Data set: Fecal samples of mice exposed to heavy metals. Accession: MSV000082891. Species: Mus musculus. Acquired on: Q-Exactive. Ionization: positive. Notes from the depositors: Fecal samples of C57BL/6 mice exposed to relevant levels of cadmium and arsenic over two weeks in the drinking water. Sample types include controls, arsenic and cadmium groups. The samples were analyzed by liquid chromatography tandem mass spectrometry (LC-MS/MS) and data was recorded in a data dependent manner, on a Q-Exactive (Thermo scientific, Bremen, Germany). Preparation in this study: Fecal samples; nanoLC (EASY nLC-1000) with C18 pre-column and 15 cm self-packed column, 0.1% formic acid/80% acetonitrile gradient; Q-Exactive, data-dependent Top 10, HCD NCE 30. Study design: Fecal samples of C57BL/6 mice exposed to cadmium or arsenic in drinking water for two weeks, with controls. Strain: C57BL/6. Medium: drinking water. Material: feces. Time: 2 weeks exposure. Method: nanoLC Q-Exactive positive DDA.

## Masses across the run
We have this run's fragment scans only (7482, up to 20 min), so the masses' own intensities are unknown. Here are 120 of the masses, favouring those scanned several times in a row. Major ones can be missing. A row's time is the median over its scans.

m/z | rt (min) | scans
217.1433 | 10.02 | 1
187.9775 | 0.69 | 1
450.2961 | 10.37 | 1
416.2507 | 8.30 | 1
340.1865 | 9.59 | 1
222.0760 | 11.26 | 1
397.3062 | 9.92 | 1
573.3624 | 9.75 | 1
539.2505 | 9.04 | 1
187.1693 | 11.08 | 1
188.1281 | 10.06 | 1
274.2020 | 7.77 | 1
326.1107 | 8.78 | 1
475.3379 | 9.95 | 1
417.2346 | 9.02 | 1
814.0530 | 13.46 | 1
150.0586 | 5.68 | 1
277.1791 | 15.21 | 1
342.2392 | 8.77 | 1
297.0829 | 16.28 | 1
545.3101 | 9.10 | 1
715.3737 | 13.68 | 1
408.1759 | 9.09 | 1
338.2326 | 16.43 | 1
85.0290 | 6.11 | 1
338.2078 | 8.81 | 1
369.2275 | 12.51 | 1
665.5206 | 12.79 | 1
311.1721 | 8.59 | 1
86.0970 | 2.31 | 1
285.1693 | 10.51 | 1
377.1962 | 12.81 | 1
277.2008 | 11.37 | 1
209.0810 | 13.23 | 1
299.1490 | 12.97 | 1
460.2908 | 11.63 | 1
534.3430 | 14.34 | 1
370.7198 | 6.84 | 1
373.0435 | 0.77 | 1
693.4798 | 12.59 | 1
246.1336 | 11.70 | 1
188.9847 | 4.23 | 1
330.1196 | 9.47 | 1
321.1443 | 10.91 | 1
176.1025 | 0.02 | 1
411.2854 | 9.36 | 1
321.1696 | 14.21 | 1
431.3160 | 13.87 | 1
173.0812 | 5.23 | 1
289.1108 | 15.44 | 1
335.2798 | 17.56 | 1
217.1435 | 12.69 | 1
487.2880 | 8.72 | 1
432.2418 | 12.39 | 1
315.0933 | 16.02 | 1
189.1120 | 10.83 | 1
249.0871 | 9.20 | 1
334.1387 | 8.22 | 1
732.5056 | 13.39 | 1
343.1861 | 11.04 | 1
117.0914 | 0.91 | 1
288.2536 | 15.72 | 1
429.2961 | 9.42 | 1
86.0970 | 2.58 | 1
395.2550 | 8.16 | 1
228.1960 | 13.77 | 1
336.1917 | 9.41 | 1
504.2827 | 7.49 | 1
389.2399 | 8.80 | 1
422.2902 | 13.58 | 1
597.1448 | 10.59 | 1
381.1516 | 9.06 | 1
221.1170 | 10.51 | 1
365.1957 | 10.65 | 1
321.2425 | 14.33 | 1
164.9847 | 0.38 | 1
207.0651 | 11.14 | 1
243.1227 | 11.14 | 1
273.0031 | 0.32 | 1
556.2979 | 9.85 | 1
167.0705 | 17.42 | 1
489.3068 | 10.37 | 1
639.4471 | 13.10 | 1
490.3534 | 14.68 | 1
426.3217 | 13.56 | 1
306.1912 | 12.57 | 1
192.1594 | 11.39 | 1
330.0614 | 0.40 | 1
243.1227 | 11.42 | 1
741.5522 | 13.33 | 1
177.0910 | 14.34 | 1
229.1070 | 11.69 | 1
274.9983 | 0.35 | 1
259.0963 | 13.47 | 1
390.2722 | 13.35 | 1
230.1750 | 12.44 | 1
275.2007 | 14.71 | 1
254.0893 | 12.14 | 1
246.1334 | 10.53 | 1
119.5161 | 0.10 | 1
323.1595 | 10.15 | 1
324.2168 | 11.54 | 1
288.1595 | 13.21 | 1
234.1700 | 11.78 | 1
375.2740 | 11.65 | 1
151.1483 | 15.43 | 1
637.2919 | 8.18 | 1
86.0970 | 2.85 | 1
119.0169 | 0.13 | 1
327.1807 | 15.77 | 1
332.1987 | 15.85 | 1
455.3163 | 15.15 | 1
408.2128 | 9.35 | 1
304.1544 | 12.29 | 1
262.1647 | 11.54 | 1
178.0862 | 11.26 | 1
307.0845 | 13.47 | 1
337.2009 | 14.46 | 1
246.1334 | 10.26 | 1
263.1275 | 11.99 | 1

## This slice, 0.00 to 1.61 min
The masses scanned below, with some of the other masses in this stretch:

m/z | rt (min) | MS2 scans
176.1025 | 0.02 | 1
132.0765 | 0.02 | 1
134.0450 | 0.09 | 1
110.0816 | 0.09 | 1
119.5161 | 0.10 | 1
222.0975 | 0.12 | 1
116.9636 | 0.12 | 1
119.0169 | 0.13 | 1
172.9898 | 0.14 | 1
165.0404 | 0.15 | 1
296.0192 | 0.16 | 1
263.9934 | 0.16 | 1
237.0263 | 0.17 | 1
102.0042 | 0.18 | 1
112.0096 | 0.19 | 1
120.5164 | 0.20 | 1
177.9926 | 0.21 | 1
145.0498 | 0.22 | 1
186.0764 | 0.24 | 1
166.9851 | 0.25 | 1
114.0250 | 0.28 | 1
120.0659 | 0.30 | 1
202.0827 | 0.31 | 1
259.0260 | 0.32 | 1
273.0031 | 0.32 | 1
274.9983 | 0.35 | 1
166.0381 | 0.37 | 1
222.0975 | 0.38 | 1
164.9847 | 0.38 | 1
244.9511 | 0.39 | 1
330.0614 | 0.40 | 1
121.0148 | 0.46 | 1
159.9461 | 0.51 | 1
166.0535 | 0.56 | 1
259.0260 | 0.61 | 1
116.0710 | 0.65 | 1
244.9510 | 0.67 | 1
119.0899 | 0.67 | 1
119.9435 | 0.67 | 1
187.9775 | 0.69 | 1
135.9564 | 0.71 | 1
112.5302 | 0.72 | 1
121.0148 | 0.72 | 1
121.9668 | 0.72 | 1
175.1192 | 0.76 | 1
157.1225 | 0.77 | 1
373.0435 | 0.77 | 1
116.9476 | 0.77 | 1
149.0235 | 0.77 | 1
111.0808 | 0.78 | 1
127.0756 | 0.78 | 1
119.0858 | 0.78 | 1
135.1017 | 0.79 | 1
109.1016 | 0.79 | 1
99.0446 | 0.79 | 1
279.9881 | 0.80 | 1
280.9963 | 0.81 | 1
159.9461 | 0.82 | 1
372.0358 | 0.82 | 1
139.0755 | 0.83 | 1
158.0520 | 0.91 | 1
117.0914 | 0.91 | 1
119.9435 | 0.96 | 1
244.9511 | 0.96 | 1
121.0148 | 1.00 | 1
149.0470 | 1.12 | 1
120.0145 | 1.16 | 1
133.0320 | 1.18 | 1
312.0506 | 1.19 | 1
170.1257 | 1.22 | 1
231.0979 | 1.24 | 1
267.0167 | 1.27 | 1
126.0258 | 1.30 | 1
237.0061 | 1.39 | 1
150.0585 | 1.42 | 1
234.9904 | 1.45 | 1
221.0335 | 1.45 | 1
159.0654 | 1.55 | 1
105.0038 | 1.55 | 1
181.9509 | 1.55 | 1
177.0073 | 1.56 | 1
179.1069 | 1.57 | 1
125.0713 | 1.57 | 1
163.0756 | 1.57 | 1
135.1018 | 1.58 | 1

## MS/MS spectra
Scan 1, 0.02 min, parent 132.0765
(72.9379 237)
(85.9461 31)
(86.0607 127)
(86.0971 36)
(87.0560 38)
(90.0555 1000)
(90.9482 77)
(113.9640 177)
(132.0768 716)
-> Ion C4H10N3O2+, likely [M+H]+ of C4H9N3O2; structure open.
Candidates for C4H9N3O2 [M+H]+, with the chance of each:
24% Creatine, CN(CC(=O)O)C(=N)N
4% 2-carbamimidamidopropanoic acid, CC(NC(=N)N)C(=O)O
72% not listed
Peaks:
132.0768: precursor
90.0555: C3H8NO2+ (loss of CH2N2)

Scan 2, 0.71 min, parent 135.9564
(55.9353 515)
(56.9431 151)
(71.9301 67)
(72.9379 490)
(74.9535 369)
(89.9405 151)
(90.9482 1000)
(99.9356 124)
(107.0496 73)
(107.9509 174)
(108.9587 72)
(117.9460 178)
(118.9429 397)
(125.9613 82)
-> Reads as inorganic or metal-containing ion.

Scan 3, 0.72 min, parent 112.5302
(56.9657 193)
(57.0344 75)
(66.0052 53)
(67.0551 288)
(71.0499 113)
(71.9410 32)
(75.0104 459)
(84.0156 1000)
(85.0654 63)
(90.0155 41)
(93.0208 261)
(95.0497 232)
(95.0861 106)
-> No annotation.

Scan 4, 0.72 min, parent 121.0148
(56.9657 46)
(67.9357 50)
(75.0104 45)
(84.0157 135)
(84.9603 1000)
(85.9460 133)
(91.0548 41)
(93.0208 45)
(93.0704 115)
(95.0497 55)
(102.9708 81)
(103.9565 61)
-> Unknown.

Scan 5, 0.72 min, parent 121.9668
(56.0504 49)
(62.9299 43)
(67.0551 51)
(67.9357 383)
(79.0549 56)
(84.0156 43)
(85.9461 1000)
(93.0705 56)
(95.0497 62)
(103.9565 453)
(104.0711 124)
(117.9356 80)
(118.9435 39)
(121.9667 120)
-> Likely chromium adduct ion: CrH6O4+.

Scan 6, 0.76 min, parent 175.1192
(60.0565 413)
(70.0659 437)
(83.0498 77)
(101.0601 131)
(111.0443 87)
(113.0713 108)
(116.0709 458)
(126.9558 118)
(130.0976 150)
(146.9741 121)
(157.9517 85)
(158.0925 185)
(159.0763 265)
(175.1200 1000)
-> [M+H]+ of C6H14N4O2, probably Arginine, NC(N)=NCCCC(N)C(=O)O. Likely class: Carboxylic acids and derivatives.
Candidates for C6H14N4O2 [M+H]+, with the chance of each:
82% Arginine, NC(N)=NCCCC(N)C(=O)O
18% not listed
Peaks:
175.1200: precursor
158.0925: C6H12N3O2+ (loss of NH3)
130.0976: C5H12N3O+ (loss of CH3NO)
116.0709: C5H10NO2+ (*CCCC(N)C(=O)O)
113.0713: C5H9N2O+ (loss of CH6N2O)
70.0659: C4H8N+

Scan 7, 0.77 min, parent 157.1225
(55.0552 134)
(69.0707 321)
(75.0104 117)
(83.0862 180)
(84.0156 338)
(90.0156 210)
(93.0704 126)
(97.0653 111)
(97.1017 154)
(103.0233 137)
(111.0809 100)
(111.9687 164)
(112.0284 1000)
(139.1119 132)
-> Ion C9H17O2+, likely [M+H]+ of C9H16O2; structure open. Much of the strong signal is not assigned to this ion.

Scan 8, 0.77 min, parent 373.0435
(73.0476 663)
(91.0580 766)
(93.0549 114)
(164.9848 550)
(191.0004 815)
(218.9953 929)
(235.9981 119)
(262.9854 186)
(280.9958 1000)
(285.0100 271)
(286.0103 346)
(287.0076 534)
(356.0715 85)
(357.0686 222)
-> Fragments with one fitting formula: 93.0549 C3H9O3+.

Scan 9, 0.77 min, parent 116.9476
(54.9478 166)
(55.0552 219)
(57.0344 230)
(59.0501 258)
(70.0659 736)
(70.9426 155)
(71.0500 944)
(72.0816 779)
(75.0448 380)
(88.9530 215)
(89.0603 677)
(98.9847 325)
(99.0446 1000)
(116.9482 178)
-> Precursor loses CO to 88.9530, CH2O2 to 70.9426.

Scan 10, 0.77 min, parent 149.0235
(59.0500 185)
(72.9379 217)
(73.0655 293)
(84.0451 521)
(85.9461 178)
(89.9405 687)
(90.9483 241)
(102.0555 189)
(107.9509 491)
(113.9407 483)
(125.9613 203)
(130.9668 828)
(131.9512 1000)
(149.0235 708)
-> Ion formula C8H5O3+; adduct and structure open. May be an in-source fragment. Much of the strong signal is not assigned to this ion.

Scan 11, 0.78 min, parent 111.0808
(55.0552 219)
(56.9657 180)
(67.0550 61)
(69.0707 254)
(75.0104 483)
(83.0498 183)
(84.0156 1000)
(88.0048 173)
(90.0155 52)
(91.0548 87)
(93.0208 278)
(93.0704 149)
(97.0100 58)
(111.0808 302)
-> Ion C7H11O+, likely [M+H]+ of C7H10O; structure open. Much of the strong signal is not assigned to this ion.

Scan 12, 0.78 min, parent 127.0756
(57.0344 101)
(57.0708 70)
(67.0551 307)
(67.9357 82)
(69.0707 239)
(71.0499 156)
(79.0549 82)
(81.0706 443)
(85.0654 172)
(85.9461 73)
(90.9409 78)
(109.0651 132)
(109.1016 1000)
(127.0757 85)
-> Ion C7H11O2+, likely [M+H]+ of C7H10O2; structure open.
Peaks:
127.0757: precursor
109.0651: C7H9O+ (loss of H2O)
85.0654: C5H9O+ (loss of C2H2O)
81.0706: C6H9+ (loss of CH2O2)
79.0549: C6H7+ (loss of CH4O2)
71.0499: C4H7O+ (loss of C3H4O)
69.0707: C5H9+ (loss of C2H2O2)
67.0551: C5H7+ (loss of C2H4O2)
57.0708: C4H9+ (loss of C3H2O2)
57.0344: C3H5O+ (loss of C4H6O)

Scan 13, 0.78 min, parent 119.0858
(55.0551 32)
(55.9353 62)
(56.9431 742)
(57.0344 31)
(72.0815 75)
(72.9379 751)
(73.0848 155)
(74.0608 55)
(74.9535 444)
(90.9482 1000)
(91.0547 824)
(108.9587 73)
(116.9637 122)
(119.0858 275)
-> Ion formula C9H11+; adduct and structure open. May be an in-source fragment. Much of the strong signal is not assigned to this ion.

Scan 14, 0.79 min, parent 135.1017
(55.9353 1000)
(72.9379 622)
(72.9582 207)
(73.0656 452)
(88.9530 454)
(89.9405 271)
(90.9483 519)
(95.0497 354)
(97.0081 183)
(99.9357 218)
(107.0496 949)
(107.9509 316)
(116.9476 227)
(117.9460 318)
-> Ion C6H15O3+, likely [M+H]+ of C6H14O3; structure open. Much of the strong signal is not assigned to this ion.

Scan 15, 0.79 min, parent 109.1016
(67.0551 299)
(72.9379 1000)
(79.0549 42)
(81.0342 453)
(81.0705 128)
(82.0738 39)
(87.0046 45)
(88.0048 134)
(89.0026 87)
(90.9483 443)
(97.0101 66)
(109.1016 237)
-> Tentative composition C8H13+. This spectrum alone may not be enough to confirm it. Much of the strong signal is not assigned to this ion.

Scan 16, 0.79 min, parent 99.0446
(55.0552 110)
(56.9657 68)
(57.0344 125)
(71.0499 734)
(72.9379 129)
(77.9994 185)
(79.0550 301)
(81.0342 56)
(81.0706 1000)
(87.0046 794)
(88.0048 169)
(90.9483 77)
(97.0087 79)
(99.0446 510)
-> Tentative composition C5H7O2+.

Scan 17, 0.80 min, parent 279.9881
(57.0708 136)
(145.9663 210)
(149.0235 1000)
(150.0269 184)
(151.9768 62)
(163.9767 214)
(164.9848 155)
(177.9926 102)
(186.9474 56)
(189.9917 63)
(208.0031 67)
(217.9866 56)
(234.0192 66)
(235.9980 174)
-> Likely calcium adduct ion: CaC9H5N4O3Na+.

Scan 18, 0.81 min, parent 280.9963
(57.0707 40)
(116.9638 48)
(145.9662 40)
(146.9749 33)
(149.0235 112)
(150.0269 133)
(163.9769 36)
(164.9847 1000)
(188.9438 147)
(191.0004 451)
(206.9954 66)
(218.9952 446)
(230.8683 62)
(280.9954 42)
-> Likely iron adduct ion: FeC7H13O8+.

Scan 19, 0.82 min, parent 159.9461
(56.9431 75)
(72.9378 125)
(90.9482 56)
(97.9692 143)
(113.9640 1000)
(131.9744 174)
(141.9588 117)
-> Reads as inorganic or metal-containing ion.

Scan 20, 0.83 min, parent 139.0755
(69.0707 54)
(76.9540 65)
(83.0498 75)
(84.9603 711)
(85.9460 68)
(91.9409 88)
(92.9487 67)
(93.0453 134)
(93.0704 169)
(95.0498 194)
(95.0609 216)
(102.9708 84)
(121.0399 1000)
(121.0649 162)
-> Ion C8H11O2+, likely [M+H]+ of C8H10O2; structure open.

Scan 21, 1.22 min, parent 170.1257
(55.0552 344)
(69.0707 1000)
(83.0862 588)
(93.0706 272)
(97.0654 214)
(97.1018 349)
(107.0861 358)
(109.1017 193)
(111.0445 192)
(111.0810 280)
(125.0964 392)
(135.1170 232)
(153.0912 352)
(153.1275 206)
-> Tentative composition C10H17O2+. What was isolated is the M+1 isotope of that ion.

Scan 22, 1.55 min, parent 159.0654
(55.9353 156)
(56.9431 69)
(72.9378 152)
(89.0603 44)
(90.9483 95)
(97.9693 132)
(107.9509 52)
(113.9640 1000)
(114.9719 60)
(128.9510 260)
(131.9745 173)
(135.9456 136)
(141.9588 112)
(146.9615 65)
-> Ion C7H11O4+, likely [M+H]+ of C7H10O4; structure open. Much of the strong signal is not assigned to this ion.

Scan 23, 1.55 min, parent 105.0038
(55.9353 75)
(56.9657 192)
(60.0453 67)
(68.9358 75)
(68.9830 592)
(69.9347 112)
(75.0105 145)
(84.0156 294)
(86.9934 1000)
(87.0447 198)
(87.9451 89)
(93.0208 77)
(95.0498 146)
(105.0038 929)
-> Precursor loses H2O to 86.9934, 2 H2O to 68.9830.

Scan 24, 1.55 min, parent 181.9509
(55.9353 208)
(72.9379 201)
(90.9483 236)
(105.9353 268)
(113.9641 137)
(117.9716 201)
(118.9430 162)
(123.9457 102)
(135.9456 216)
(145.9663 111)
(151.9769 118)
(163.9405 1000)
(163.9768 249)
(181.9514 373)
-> Reads as inorganic or metal-containing ion.

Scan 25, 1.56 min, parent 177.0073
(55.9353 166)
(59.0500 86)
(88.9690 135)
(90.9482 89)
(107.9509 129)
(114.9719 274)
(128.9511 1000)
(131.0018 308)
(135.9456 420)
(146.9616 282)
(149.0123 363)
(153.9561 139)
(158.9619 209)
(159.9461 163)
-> Reads as inorganic or metal-containing ion.

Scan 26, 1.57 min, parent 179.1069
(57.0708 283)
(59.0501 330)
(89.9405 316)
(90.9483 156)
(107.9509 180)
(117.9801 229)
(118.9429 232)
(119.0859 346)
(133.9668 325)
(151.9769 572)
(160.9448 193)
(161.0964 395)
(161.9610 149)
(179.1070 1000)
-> Ion C11H15O2+, likely [M+H]+ of C11H14O2; structure open.

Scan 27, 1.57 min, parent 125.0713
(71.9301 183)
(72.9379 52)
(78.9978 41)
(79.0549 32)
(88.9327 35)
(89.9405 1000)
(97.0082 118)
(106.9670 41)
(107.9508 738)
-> Tentative composition C6H9N2O+. This spectrum alone may not be enough to confirm it. Much of the strong signal is not assigned to this ion.

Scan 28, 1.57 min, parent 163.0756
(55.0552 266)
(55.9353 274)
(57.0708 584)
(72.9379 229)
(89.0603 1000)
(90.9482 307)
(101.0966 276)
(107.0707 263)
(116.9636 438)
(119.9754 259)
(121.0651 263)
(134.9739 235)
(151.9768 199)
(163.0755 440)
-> Ion C10H11O2+, likely [M+H]+ of C10H10O2; structure open. Much of the strong signal is not assigned to this ion.

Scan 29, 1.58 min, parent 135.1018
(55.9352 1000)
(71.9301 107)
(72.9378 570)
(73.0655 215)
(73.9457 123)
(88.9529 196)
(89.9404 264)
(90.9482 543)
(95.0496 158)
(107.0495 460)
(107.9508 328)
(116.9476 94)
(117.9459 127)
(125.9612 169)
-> Ion C6H15O3+, likely [M+H]+ of C6H14O3; structure open. Much of the strong signal is not assigned to this ion.

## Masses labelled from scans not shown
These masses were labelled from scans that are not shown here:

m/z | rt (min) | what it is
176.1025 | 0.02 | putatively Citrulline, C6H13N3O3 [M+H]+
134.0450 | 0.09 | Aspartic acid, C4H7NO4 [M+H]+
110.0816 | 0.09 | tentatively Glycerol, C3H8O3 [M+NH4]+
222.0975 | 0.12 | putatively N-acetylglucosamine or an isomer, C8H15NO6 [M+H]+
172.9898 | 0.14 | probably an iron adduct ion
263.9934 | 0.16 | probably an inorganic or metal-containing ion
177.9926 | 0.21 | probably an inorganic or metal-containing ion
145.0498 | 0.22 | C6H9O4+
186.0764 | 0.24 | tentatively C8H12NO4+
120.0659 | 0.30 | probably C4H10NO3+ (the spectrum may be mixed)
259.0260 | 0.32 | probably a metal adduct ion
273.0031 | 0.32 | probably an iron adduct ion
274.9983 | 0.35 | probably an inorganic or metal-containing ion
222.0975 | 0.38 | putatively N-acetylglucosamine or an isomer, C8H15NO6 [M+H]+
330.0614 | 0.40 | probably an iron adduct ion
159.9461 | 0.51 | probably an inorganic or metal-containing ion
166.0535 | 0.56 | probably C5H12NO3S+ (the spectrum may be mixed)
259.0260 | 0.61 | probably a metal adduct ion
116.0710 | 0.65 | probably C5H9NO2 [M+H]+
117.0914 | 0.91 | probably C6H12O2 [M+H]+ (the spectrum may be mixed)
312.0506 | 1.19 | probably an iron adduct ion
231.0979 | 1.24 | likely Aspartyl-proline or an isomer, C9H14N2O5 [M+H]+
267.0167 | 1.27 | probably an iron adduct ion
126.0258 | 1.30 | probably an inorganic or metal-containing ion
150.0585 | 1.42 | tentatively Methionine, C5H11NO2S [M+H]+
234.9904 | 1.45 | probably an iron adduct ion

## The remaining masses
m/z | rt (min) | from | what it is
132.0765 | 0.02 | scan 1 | probably C4H9N3O2 [M+H]+
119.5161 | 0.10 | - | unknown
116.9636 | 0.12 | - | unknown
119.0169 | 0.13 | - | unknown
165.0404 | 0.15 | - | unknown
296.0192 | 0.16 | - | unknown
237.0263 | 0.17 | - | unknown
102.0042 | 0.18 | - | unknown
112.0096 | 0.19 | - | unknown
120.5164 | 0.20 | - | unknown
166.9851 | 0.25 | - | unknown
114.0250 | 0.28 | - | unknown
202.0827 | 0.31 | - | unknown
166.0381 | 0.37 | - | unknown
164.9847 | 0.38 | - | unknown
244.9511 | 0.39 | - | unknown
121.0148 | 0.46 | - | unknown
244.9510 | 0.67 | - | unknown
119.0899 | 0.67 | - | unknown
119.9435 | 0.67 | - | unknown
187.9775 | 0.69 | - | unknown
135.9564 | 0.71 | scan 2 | probably an inorganic or metal-containing ion
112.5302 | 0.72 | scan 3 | unknown
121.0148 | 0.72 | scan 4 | unknown
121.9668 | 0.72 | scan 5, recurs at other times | probably a chromium adduct ion (perhaps background, or a peak's tail)
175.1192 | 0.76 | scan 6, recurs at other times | likely Arginine, C6H14N4O2 [M+H]+ (perhaps background, or a peak's tail)
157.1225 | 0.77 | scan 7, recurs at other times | probably C9H16O2 [M+H]+ (the spectrum may be mixed) (perhaps background, or a peak's tail)
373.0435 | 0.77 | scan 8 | unknown
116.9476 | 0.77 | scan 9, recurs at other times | unknown (perhaps background, or a peak's tail)
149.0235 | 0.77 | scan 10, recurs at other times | probably C8H5O3+ (the spectrum may be mixed) (perhaps background, or a peak's tail)
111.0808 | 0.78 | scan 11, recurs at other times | probably C7H10O [M+H]+ (the spectrum may be mixed) (perhaps background, or a peak's tail)
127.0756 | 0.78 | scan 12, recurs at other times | probably C7H10O2 [M+H]+ (perhaps background, or a peak's tail)
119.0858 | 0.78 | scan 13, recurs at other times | probably C9H11+ (the spectrum may be mixed) (perhaps background, or a peak's tail)
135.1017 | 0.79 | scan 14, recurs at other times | probably C6H14O3 [M+H]+ (the spectrum may be mixed) (perhaps background, or a peak's tail)
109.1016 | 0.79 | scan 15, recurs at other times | tentatively C8H13+ (the spectrum may be mixed) (perhaps background, or a peak's tail)
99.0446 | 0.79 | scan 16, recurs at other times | tentatively C5H7O2+ (perhaps background, or a peak's tail)
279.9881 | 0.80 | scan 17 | probably a calcium adduct ion
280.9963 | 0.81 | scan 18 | probably an iron adduct ion
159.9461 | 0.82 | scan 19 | probably an inorganic or metal-containing ion
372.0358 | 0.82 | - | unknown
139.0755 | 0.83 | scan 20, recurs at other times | probably C8H10O2 [M+H]+ (perhaps background, or a peak's tail)
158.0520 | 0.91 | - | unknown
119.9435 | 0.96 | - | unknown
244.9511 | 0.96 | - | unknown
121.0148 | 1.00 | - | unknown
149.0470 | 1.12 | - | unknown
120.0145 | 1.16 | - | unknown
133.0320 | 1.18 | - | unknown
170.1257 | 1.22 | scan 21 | perhaps an isotope peak of C10H17O2+
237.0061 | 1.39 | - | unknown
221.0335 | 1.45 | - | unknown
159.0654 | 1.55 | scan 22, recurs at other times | probably C7H10O4 [M+H]+ (the spectrum may be mixed) (perhaps background, or a peak's tail)
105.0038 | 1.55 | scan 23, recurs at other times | unknown (perhaps background, or a peak's tail)
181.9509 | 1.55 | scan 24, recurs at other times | probably an inorganic or metal-containing ion (perhaps background, or a peak's tail)
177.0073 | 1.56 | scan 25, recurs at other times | probably an inorganic or metal-containing ion (perhaps background, or a peak's tail)
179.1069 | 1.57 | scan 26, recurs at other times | probably C11H14O2 [M+H]+ (perhaps background, or a peak's tail)
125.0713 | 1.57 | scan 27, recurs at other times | tentatively C6H9N2O+ (the spectrum may be mixed) (perhaps background, or a peak's tail)
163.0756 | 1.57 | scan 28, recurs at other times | probably C10H10O2 [M+H]+ (the spectrum may be mixed) (perhaps background, or a peak's tail)
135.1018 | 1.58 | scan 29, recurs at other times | probably C6H14O3 [M+H]+ (the spectrum may be mixed) (perhaps background, or a peak's tail)